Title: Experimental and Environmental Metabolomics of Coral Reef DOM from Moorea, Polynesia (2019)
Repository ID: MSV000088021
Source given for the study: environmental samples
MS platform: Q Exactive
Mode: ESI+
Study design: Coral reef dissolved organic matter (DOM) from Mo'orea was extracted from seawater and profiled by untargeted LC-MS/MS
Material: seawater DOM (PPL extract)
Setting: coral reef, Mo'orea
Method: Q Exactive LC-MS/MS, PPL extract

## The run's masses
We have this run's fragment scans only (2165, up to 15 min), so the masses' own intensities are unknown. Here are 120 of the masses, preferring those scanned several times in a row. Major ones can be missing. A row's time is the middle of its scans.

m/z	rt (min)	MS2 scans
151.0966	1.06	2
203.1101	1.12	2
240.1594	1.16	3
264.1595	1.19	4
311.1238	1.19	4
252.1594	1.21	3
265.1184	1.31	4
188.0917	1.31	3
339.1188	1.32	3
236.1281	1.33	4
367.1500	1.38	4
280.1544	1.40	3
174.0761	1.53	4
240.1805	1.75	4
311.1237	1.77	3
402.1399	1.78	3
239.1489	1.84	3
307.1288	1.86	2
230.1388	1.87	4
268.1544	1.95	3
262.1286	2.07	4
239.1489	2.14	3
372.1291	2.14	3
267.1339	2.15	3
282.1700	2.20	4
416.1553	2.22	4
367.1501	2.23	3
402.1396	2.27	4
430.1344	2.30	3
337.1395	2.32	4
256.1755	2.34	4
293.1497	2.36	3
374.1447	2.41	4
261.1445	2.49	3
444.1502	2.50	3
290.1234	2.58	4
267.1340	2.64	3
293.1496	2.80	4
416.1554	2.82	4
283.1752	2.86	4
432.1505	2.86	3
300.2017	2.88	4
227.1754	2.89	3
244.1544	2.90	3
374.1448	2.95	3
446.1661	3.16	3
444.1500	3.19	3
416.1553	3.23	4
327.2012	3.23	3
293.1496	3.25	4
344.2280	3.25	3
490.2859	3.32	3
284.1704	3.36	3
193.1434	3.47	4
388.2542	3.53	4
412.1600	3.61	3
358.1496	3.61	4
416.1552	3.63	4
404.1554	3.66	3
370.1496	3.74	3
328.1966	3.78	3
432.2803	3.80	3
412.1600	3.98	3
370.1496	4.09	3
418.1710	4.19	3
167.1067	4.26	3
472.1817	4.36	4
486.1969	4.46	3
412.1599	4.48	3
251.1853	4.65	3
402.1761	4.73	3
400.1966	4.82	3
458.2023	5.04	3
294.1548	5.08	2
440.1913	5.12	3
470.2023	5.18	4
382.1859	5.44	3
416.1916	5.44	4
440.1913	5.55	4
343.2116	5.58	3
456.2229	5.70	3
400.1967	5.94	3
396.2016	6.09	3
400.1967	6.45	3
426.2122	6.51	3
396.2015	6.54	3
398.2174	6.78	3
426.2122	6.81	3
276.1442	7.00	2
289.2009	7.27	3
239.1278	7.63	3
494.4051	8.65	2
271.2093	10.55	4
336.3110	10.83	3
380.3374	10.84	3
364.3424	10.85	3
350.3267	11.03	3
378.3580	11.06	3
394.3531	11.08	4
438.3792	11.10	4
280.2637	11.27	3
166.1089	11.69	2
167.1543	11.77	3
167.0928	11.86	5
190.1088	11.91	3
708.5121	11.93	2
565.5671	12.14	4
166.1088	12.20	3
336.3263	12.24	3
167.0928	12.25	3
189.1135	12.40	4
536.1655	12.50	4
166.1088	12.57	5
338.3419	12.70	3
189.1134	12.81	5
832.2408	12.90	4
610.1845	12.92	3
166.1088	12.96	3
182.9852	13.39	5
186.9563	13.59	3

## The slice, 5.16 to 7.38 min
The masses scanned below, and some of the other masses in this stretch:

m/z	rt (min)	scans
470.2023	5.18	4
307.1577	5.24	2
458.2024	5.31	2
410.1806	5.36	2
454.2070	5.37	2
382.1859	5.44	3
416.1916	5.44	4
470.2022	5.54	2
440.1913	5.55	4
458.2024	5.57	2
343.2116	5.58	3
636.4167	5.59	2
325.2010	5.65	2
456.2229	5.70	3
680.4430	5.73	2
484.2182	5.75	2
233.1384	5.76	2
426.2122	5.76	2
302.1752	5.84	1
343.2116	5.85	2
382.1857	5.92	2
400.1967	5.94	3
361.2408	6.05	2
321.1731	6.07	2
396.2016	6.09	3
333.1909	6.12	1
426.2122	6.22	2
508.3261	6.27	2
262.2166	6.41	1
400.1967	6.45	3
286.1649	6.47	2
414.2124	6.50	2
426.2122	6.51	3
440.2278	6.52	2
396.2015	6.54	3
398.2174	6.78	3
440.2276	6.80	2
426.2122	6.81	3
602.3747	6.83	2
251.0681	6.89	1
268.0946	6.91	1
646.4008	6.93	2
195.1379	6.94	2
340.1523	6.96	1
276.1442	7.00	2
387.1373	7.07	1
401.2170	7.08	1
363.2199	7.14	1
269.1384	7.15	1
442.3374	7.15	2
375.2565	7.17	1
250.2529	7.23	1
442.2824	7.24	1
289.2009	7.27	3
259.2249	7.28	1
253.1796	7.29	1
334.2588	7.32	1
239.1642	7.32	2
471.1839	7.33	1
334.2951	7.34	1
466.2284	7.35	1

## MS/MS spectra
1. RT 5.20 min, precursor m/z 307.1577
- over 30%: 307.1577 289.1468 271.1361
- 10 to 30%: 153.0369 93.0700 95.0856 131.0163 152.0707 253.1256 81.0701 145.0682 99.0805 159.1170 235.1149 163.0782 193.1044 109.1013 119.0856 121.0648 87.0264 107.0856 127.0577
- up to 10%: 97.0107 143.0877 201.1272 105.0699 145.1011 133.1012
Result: Level 4: C14H27O5S+.
Peak formulas, by exact mass: 307.1577 C14H27O5S+ (precursor); 289.1468 C14H25O4S+ (H2O lost); 271.1361 C14H23O3S+ (2 H2O lost); 253.1256 C14H21O2S+ (3 H2O lost); 235.1149 C14H19OS+; 201.1272 C14H17O+; 193.1044 C12H17S+; 163.0782 C7H15O2S+ (C7H12O3 lost); 159.1170 C12H15+; 153.0369 C8H9OS+; 145.1011 C11H13+; 145.0682 C7H13OS+ (C7H14O4 lost); 133.1012 C10H13+; 131.0163 C5H7O2S+ (C9H20O3 lost); 127.0577 C7H11S+ (C7H16O5 lost); 121.0648 C8H9O+; 119.0856 C9H11+; 109.1013 C8H13+ (C6H14O5S lost); 107.0856 C8H11+; 105.0699 C8H9+; 99.0805 C6H11O+; 97.0107 C5H5S+; 95.0856 C7H11+; 93.0700 C7H9+; 87.0264 C4H7S+; 81.0701 C6H9+

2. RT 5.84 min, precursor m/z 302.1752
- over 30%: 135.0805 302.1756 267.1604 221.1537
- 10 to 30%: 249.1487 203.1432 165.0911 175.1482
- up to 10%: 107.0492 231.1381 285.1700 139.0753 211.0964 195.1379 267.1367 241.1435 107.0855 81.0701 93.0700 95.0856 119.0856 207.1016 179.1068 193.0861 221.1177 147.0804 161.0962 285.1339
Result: The ion is C18H24NO3+.
Peak formulas, by exact mass: 302.1756 C18H24NO3+ (precursor); 249.1487 C15H21O3+ (C3H3N lost); 231.1381 C15H19O2+ (C3H5NO lost); 221.1537 C14H21O2+ (C4H3NO lost); 203.1432 C14H19O+ (C4H5NO2 lost); 195.1379 C12H19O2+ (C6H5NO lost); 175.1482 C13H19+ (C5H5NO3 lost); 165.0911 C10H13O2+ (C8H11NO lost); 139.0753 C8H11O2+ (C10H13NO lost); 135.0805 C9H11O+ (C9H13NO2 lost); 107.0855 C8H11+ (C10H13NO3 lost); 107.0492 C7H7O+ (C11H17NO2 lost); 81.0701 C6H9+

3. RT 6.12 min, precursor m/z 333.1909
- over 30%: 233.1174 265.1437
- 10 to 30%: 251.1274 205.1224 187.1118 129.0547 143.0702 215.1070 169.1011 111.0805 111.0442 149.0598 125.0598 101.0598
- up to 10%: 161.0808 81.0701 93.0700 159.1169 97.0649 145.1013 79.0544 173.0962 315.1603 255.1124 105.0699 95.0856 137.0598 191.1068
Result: Likely formula C16H28O7 ([M+H]+, ion C16H29O7+).
Peak formulas, by exact mass: 265.1437 C15H21O4+; 251.1274 C14H19O4+; 233.1174 C14H17O3+; 215.1070 C14H15O2+; 205.1224 C13H17O2+; 187.1118 C13H15O+; 173.0962 C12H13O+; 169.1011 C13H13+; 161.0808 C7H13O4+ (C9H16O3 lost); 159.1169 C12H15+; 149.0598 C9H9O2+; 145.1013 C11H13+; 143.0702 C7H11O3+ (C9H18O4 lost); 137.0598 C8H9O2+; 129.0547 C6H9O3+; 125.0598 C7H9O2+; 111.0805 C7H11O+; 111.0442 C6H7O2+; 105.0699 C8H9+; 101.0598 C5H9O2+; 97.0649 C6H9O+; 95.0856 C7H11+; 93.0700 C7H9+; 81.0701 C6H9+; 79.0544 C6H7+

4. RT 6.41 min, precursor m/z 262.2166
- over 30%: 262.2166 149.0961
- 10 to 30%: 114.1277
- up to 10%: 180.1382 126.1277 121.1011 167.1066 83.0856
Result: The ion is C17H28NO+.
Peak formulas, by exact mass: 262.2166 C17H28NO+ (precursor); 180.1382 C11H18NO+ (C6H10 lost); 149.0961 C10H13O+ (C7H15N lost); 126.1277 C8H16N+ (C9H12O lost); 114.1277 C7H16N+ (C10H12O lost)

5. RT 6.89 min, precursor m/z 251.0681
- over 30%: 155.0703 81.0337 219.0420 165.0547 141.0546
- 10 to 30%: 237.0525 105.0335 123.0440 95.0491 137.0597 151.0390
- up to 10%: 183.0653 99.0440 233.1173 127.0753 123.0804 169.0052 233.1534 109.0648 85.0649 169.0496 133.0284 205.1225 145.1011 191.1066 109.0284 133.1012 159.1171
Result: Likely formula C10H15ClO5 ([M+H]+, ion C10H16ClO5+).
Peak formulas, by exact mass: 237.0525 C9H14ClO5+ (CH2 lost); 219.0420 C9H12ClO4+ (CH4O lost); 183.0653 C9H11O4+; 169.0496 C8H9O4+; 169.0052 C8H6ClO2+; 165.0547 C9H9O3+; 155.0703 C8H11O3+ (C2H5ClO2 lost); 151.0390 C8H7O3+; 141.0546 C7H9O3+ (C3H7ClO2 lost); 137.0597 C8H9O2+; 133.0284 C8H5O2+; 127.0753 C7H11O2+ (C3H5ClO3 lost); 123.0804 C8H11O+ (C2H5ClO4 lost); 123.0440 C7H7O2+; 109.0648 C7H9O+ (C3H7ClO4 lost); 109.0284 C6H5O2+; 105.0335 C7H5O+; 99.0440 C5H7O2+ (C5H9ClO3 lost); 95.0491 C6H7O+ (C4H9ClO4 lost); 85.0649 C5H9O+ (C5H7ClO4 lost); 81.0337 C5H5O+ (C5H11ClO4 lost)

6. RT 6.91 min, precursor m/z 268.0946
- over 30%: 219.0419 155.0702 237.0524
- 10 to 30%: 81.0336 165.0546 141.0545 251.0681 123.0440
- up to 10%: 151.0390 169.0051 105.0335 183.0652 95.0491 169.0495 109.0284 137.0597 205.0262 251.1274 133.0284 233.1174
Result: Comes out with scan 5, and the two masses fit one molecule, C10H15ClO5, as [M+H]+ there and [M+NH4]+ here. Without that clue: Neutral losses: NH3 to 251.0681, CH5N to 237.0524. Ranked ion formulas (unconfirmed): C9H19NO6P+, score 0.77; C11H19KNO4+, score 0.09. Assuming C9H19NO6P+: assigned product ions: 251.0681 C9H16O6P+, 237.0524 C8H14O6P+, 219.0419 C8H12O5P+, 169.0051 C7H6O3P+, 165.0546 C9H9O3+, 155.0702 C8H11O3+, 151.0390 C8H7O3+, 141.0545 C7H9O3+, 123.0440 C7H7O2+, 105.0335 C7H5O+, 95.0491 C6H7O+, 81.0336 C5H5O+.

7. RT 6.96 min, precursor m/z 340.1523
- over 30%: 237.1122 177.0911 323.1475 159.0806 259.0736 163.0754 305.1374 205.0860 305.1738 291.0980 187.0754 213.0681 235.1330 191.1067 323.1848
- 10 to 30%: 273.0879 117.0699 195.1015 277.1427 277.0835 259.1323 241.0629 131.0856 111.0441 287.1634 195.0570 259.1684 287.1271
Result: Best ion formula, uncertain: C14H27ClNO6+.
Peak formulas, by exact mass: 277.0835 C12H18ClO5+; 259.0736 C12H16ClO4+; 241.0629 C12H14ClO3+; 235.1330 C14H19O3+; 213.0681 C11H14ClO2+; 195.1015 C11H15O3+; 195.0570 C11H12ClO+; 191.1067 C12H15O2+; 187.0754 C12H11O2+; 177.0911 C11H13O2+; 163.0754 C10H11O2+; 159.0806 C11H11O+; 131.0856 C10H11+; 117.0699 C9H9+; 111.0441 C6H7O2+

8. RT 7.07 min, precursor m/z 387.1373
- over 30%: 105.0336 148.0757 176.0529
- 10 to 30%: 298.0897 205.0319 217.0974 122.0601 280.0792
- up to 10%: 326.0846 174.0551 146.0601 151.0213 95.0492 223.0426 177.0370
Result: Likely formula C20H22N2O4S ([M+H]+, ion C20H23N2O4S+).
Peak formulas, by exact mass: 326.0846 C18H16NO3S+ (C2H7NO lost); 298.0897 C17H16NO2S+ (C3H7NO2 lost); 280.0792 C17H14NOS+ (C3H9NO3 lost); 217.0974 C12H13N2O2+ (C8H10O2S lost); 205.0319 C11H9O2S+ (C9H14N2O2 lost); 176.0529 C10H10NS+; 174.0551 C10H8NO2+; 148.0757 C9H10NO+; 146.0601 C9H8NO+; 122.0601 C7H8NO+; 105.0336 C7H5O+

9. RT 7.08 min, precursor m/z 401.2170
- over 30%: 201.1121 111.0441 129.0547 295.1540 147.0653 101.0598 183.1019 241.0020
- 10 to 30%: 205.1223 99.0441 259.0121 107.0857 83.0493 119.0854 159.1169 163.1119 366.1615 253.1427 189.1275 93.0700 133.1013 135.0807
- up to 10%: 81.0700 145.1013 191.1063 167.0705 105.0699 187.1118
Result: Best ion formula, uncertain: C20H33O8+.
Peak formulas, by exact mass: 295.1540 C16H23O5+ (C4H10O3 lost); 253.1427 C14H21O4+ (C6H12O4 lost); 205.1223 C13H17O2+ (C7H16O6 lost); 201.1121 C10H17O4+; 191.1063 C12H15O2+; 189.1275 C13H17O+; 187.1118 C13H15O+; 183.1019 C10H15O3+; 167.0705 C9H11O3+; 163.1119 C11H15O+; 159.1169 C12H15+; 147.0653 C6H11O4+; 145.1013 C11H13+; 135.0807 C9H11O+; 133.1013 C10H13+; 129.0547 C6H9O3+; 119.0854 C9H11+; 111.0441 C6H7O2+; 107.0857 C8H11+; 105.0699 C8H9+; 101.0598 C5H9O2+; 99.0441 C5H7O2+; 93.0700 C7H9+; 83.0493 C5H7O+; 81.0700 C6H9+

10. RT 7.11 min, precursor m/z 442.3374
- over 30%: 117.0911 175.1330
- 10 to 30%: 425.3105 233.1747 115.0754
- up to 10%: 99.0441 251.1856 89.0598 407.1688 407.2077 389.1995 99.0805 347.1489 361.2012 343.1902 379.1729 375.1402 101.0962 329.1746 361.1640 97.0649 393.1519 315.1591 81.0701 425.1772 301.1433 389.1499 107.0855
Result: [M+NH4]+ of C21H44O8, probably PPG (7), CC(O)COC(C)COC(C)COC(C)COC(C)COC(C)COC(C)CO. Class: Organooxygen compounds.
Peak formulas, by exact mass: 425.3105 C21H45O8+ (NH3 lost); 251.1856 C12H27O5+ (C9H21NO3 lost); 233.1747 C12H25O4+; 175.1330 C9H19O3+; 117.0911 C6H13O2+; 115.0754 C6H11O2+; 99.0805 C6H11O+; 99.0441 C5H7O2+; 89.0598 C4H9O2+ (*COC(C)CO)
Structure candidates for C21H44O8 [M+NH4]+, most likely first: 0.72 PPG (7), CC(O)COC(C)COC(C)COC(C)COC(C)COC(C)COC(C)CO; 0.04 CC(O)COCC(C)OCC(C)OCC(C)OCC(C)OCC(C)OCC(C)O; 0.24 not listed

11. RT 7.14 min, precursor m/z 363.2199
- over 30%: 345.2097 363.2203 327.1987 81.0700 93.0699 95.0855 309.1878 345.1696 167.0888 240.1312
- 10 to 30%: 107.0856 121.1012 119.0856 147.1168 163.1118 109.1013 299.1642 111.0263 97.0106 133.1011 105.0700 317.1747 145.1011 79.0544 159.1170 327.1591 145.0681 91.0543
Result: Best ion formula, uncertain: C18H35O5S+. The call may need more than this one scan.
Peak formulas, by exact mass: 363.2203 C18H35O5S+ (precursor); 345.2097 C18H33O4S+ (H2O lost); 327.1987 C18H31O3S+ (2 H2O lost); 309.1878 C18H29O2S+ (3 H2O lost); 167.0888 C10H15S+; 163.1118 C11H15O+; 159.1170 C12H15+; 147.1168 C11H15+; 145.1011 C11H13+; 145.0681 C7H13OS+; 133.1011 C10H13+; 121.1012 C9H13+; 119.0856 C9H11+; 111.0263 C6H7S+; 109.1013 C8H13+; 107.0856 C8H11+; 105.0700 C8H9+; 97.0106 C5H5S+; 95.0855 C7H11+; 93.0699 C7H9+; 91.0543 C7H7+; 81.0700 C6H9+; 79.0544 C6H7+

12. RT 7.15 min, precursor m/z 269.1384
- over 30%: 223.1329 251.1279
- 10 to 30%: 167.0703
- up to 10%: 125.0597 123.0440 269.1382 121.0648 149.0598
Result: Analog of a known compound (CC(C(=O)O)=C1CCC2(C)CCC(O)C(C)C2C1=O); mass difference +1.9793, +O -CH2. Likely C14H20O5, observed as [M+H]+. The link is tentative.
Peak formulas, by exact mass: 269.1382 C14H21O5+ (precursor); 251.1279 C14H19O4+ (H2O lost); 223.1329 C13H19O3+ (CH2O2 lost); 149.0598 C9H9O2+ (C5H12O3 lost); 125.0597 C7H9O2+ (C7H12O3 lost); 123.0440 C7H7O2+ (C7H14O3 lost); 121.0648 C8H9O+ (C6H12O4 lost)

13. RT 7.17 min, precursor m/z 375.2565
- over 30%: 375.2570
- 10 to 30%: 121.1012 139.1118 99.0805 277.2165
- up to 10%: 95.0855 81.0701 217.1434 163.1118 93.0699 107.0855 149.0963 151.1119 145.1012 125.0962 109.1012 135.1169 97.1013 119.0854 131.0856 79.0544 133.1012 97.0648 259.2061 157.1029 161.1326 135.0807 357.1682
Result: Ranked ion formulas (unconfirmed): C20H39O4S+, score 0.56. The first would be C20H38O4S as [M+H]+. Assuming C20H39O4S+: peaks explained: 277.2165 C18H29O2+, 259.2061 C18H27O+, 217.1434 C11H21O4+, 163.1118 C11H15O+, 161.1326 C12H17+, 151.1119 C10H15O+, 149.0963 C10H13O+, 145.1012 C11H13+, 139.1118 C9H15O+, 135.1169 C10H15+, 135.0807 C9H11O+, 133.1012 C10H13+, 131.0856 C10H11+, 125.0962 C8H13O+, 121.1012 C9H13+, 119.0854 C9H11+, 109.1012 C8H13+, 107.0855 C8H11+, 99.0805 C6H11O+, 97.1013 C7H13+, 97.0648 C6H9O+, 95.0855 C7H11+, 93.0699 C7H9+, 81.0701 C6H9+, 79.0544 C6H7+.

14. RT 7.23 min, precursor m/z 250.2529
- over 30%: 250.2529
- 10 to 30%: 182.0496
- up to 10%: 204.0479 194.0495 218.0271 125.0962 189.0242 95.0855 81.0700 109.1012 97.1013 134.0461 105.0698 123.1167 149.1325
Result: Best ion formula, uncertain: C17H32N+. This scan alone may not settle the call.

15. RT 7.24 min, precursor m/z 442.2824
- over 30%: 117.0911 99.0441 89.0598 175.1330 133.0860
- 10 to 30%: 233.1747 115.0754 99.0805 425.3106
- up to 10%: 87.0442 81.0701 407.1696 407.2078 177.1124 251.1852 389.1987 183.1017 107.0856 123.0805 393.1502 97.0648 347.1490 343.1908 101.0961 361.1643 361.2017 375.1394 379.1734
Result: Fragments with one fitting formula: 133.0860 C6H13O3+, 117.0911 C6H13O2+, 115.0754 C6H11O2+, 99.0805 C6H11O+, 99.0441 C5H7O2+, 89.0598 C4H9O2+, 87.0442 C4H7O2+, 81.0701 C6H9+. Often a marker: 133.0860 (polyethylene glycol unit), 89.0598 (polyethylene glycol unit); isomers are possible.

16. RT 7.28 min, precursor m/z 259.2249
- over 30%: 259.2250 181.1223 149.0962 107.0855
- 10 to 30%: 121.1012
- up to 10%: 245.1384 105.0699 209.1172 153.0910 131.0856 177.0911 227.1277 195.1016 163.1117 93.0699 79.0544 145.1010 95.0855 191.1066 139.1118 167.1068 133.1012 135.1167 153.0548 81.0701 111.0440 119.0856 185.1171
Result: No annotation.

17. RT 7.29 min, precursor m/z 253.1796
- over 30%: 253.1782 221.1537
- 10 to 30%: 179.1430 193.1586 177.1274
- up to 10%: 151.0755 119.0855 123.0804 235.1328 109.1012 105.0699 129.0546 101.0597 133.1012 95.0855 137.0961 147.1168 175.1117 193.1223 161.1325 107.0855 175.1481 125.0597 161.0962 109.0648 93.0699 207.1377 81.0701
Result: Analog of Methyl jasmonate (CCC=CCC1C(=O)CCC1CC(=O)OC); mass difference +28.0313, +C2H4. So [M+H]+ of C15H24O3. The formula is firmer than the structure.
Peak formulas, by exact mass: 253.1782 C15H25O3+ (precursor); 221.1537 C14H21O2+ (CH4O lost); 207.1377 C13H19O2+ (C2H6O lost); 193.1586 C13H21O+ (C2H4O2 lost); 193.1223 C12H17O2+ (C3H8O lost); 179.1430 C12H19O+ (C3H6O2 lost); 177.1274 C12H17O+ (C3H8O2 lost); 175.1481 C13H19+ (C2H6O3 lost); 175.1117 C12H15O+; 161.1325 C12H17+ (C3H8O3 lost); 151.0755 C9H11O2+ (C6H14O lost); 147.1168 C11H15+ (C4H10O3 lost); 137.0961 C9H13O+ (C6H12O2 lost); 133.1012 C10H13+ (C5H12O3 lost); 123.0804 C8H11O+ (C7H14O2 lost); 119.0855 C9H11+ (C6H14O3 lost); 109.1012 C8H13+ (C7H12O3 lost); 109.0648 C7H9O+ (C8H16O2 lost); 107.0855 C8H11+ (C7H14O3 lost); 105.0699 C8H9+ (C7H16O3 lost); 95.0855 C7H11+ (C8H14O3 lost); 93.0699 C7H9+ (C8H16O3 lost); 81.0701 C6H9+ (C9H16O3 lost)

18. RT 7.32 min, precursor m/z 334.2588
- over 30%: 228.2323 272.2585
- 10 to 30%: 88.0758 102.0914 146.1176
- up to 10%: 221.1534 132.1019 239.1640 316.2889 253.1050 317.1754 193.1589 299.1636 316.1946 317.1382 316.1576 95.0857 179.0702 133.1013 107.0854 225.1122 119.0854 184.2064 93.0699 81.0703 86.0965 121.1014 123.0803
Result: Best ion formula, uncertain: C17H36NO5+.
Peak formulas, by exact mass: 272.2585 C16H34NO2+ (CH2O3 lost); 239.1640 C14H23O3+; 228.2323 C14H30NO+ (C3H6O4 lost); 221.1534 C14H21O2+

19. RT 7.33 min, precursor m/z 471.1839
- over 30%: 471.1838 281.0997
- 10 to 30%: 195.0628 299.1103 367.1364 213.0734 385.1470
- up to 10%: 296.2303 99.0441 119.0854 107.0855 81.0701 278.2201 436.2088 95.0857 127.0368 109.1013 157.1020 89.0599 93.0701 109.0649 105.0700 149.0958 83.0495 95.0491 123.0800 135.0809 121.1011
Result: [M+Na]+ of C20H32O11, probably CC(O)CC(=O)OC(C)CC(=O)OC(C)CC(=O)OC(C)CC(=O)OC(C)CC(=O)O. Class: Carboxylic acids and derivatives.
Peak formulas, by exact mass: 471.1838 C20H32NaO11+ (precursor); 385.1470 C16H26NaO9+ (C4H6O2 lost); 367.1364 C16H24NaO8+ (C4H8O3 lost); 299.1103 C12H20NaO7+ (C8H12O4 lost); 281.0997 C12H18NaO6+ (C8H14O5 lost); 213.0734 C8H14NaO5+; 195.0628 C8H12NaO4+; 99.0441 C5H7O2+
Structure candidates for C20H32O11 [M+Na]+, most likely first: 0.76 CC(O)CC(=O)OC(C)CC(=O)OC(C)CC(=O)OC(C)CC(=O)OC(C)CC(=O)O; 0.24 not listed

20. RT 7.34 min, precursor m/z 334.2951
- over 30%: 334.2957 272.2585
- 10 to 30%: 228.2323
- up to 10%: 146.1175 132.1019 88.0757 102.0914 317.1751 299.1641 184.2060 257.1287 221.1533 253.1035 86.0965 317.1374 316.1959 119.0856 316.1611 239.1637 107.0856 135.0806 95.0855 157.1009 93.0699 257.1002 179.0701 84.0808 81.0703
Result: [M+H]+ of C18H39NO4; a weak lead is 2-[2-[decyl-[2-(2-hydroxyethoxy)ethyl]amino]ethoxy]ethanol, CCCCCCCCCCN(CCOCCO)CCOCCO or something close to it.
Peak formulas, by exact mass: 334.2957 C18H40NO4+ (precursor); 272.2585 C16H34NO2+ (C2H6O2 lost); 228.2323 C14H30NO+ (C4H10O3 lost); 146.1175 C7H16NO2+ (C11H24O2 lost); 132.1019 C6H14NO2+; 102.0914 C5H12NO+; 88.0757 C4H10NO+
Structure candidates for C18H39NO4 [M+H]+, most likely first: 0.35 2-[2-[decyl-[2-(2-hydroxyethoxy)ethyl]amino]ethoxy]ethanol, CCCCCCCCCCN(CCOCCO)CCOCCO; 0.65 not listed

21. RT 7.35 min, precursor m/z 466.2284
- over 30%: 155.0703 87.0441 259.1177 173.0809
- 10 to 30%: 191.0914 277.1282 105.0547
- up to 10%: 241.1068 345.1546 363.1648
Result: Appears at about the same time as scan 19, and together they fit one molecule, C20H32O11, as [M+Na]+ there and [M+NH4]+ here. [M+NH4]+ of C20H32O11, probably CC(O)CC(=O)OC(C)CC(=O)OC(C)CC(=O)OC(C)CC(=O)OC(C)CC(=O)O. Class: Carboxylic acids and derivatives.
Peak formulas, by exact mass: 363.1648 C16H27O9+ (C4H9NO2 lost); 345.1546 C16H25O8+ (C4H11NO3 lost); 277.1282 C12H21O7+ (C8H15NO4 lost); 259.1177 C12H19O6+; 241.1068 C12H17O5+; 191.0914 C8H15O5+; 173.0809 C8H13O4+; 155.0703 C8H11O3+; 105.0547 C4H9O3+; 87.0441 C4H7O2+
Structure candidates for C20H32O11 [M+NH4]+, most likely first: 0.74 CC(O)CC(=O)OC(C)CC(=O)OC(C)CC(=O)OC(C)CC(=O)OC(C)CC(=O)O; 0.26 not listed

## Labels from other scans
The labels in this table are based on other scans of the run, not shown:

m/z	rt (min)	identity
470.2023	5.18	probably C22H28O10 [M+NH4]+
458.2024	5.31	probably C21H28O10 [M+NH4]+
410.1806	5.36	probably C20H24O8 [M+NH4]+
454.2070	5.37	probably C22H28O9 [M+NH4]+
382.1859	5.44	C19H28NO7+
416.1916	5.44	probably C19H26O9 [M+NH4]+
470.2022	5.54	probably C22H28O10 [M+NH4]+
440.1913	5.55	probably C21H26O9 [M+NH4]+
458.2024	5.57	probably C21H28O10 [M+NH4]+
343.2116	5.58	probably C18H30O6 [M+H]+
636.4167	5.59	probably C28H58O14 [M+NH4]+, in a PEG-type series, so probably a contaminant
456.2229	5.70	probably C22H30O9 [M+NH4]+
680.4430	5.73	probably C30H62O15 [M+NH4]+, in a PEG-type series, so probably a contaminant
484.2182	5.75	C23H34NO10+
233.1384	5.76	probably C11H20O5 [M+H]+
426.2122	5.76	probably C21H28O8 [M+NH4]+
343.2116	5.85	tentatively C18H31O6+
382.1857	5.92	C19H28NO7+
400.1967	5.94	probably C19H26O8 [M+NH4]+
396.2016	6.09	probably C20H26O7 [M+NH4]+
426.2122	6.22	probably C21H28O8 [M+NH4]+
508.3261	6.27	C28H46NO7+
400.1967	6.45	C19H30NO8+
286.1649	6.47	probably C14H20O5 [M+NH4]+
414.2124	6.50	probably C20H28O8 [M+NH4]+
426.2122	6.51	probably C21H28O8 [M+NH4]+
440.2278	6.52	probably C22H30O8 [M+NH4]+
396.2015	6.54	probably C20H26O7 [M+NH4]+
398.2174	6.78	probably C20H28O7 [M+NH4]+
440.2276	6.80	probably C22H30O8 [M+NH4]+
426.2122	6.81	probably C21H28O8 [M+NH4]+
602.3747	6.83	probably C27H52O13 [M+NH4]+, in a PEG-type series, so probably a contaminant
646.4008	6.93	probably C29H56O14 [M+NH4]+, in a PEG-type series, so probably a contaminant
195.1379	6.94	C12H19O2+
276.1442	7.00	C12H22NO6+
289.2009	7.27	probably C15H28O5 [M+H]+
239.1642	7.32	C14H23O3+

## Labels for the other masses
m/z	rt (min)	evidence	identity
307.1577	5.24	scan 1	C14H27O5S+
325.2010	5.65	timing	probably [M+H-H2O]+ of the molecule that gives 343.2116 (C18H30O6)
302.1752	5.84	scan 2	C18H24NO3+
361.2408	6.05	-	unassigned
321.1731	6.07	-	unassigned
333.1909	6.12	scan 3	probably C16H28O7 [M+H]+
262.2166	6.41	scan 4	C17H28NO+
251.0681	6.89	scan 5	probably C10H15ClO5 [M+H]+
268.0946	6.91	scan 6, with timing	probably [M+NH4]+ of the molecule that gives 251.0681 (C10H15ClO5)
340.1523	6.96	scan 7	tentatively C14H27ClNO6+
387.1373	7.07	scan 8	probably C20H22N2O4S [M+H]+
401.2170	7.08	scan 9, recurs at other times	tentatively C20H33O8+ (perhaps background, or a peak's tail)
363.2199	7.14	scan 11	tentatively C18H35O5S+
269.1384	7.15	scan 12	probably C14H20O5 [M+H]+
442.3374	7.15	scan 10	likely PPG (7), C21H44O8 [M+NH4]+, usually a lab contaminant
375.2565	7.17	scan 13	unassigned
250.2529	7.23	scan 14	tentatively C17H32N+
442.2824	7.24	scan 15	unassigned
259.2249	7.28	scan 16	unassigned
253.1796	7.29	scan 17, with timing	probably [M+H-2H2O]+ of the molecule that gives 289.2009 (C15H28O5)
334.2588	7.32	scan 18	tentatively C17H36NO5+
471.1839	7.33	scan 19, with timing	probably [M+Na]+ of the molecule that gives 466.2284 (C20H32O11)
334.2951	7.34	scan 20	tentatively 2-[2-[decyl-[2-(2-hydroxyethoxy)ethyl]amino]ethoxy]ethanol or an isomer, C18H39NO4 [M+H]+, usually a lab contaminant
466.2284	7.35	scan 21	likely CC(O)CC(=O)OC(C)CC(=O)OC(C)CC(=O)OC(C)CC(=O)OC(C)CC(=O)O, C20H32O11 [M+NH4]+

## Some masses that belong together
- At 5.58 min, 2 masses probably come from one molecule, C18H30O6: 343.2116 [M+H]+ and 325.2010 [M+H-H2O]+.
- At 6.89 min, 2 masses probably come from one molecule, C10H15ClO5: 251.0681 [M+H]+ and 268.0946 [M+NH4]+.
- At 7.27 min, 2 masses probably come from one molecule, C15H28O5: 289.2009 [M+H]+ and 253.1796 [M+H-2H2O]+.
- At 7.35 min, 2 masses probably come from one molecule, likely CC(O)CC(=O)OC(C)CC(=O)OC(C)CC(=O)OC(C)CC(=O)OC(C)CC(=O)O (C20H32O11): 466.2284 [M+NH4]+ and 471.1839 [M+Na]+.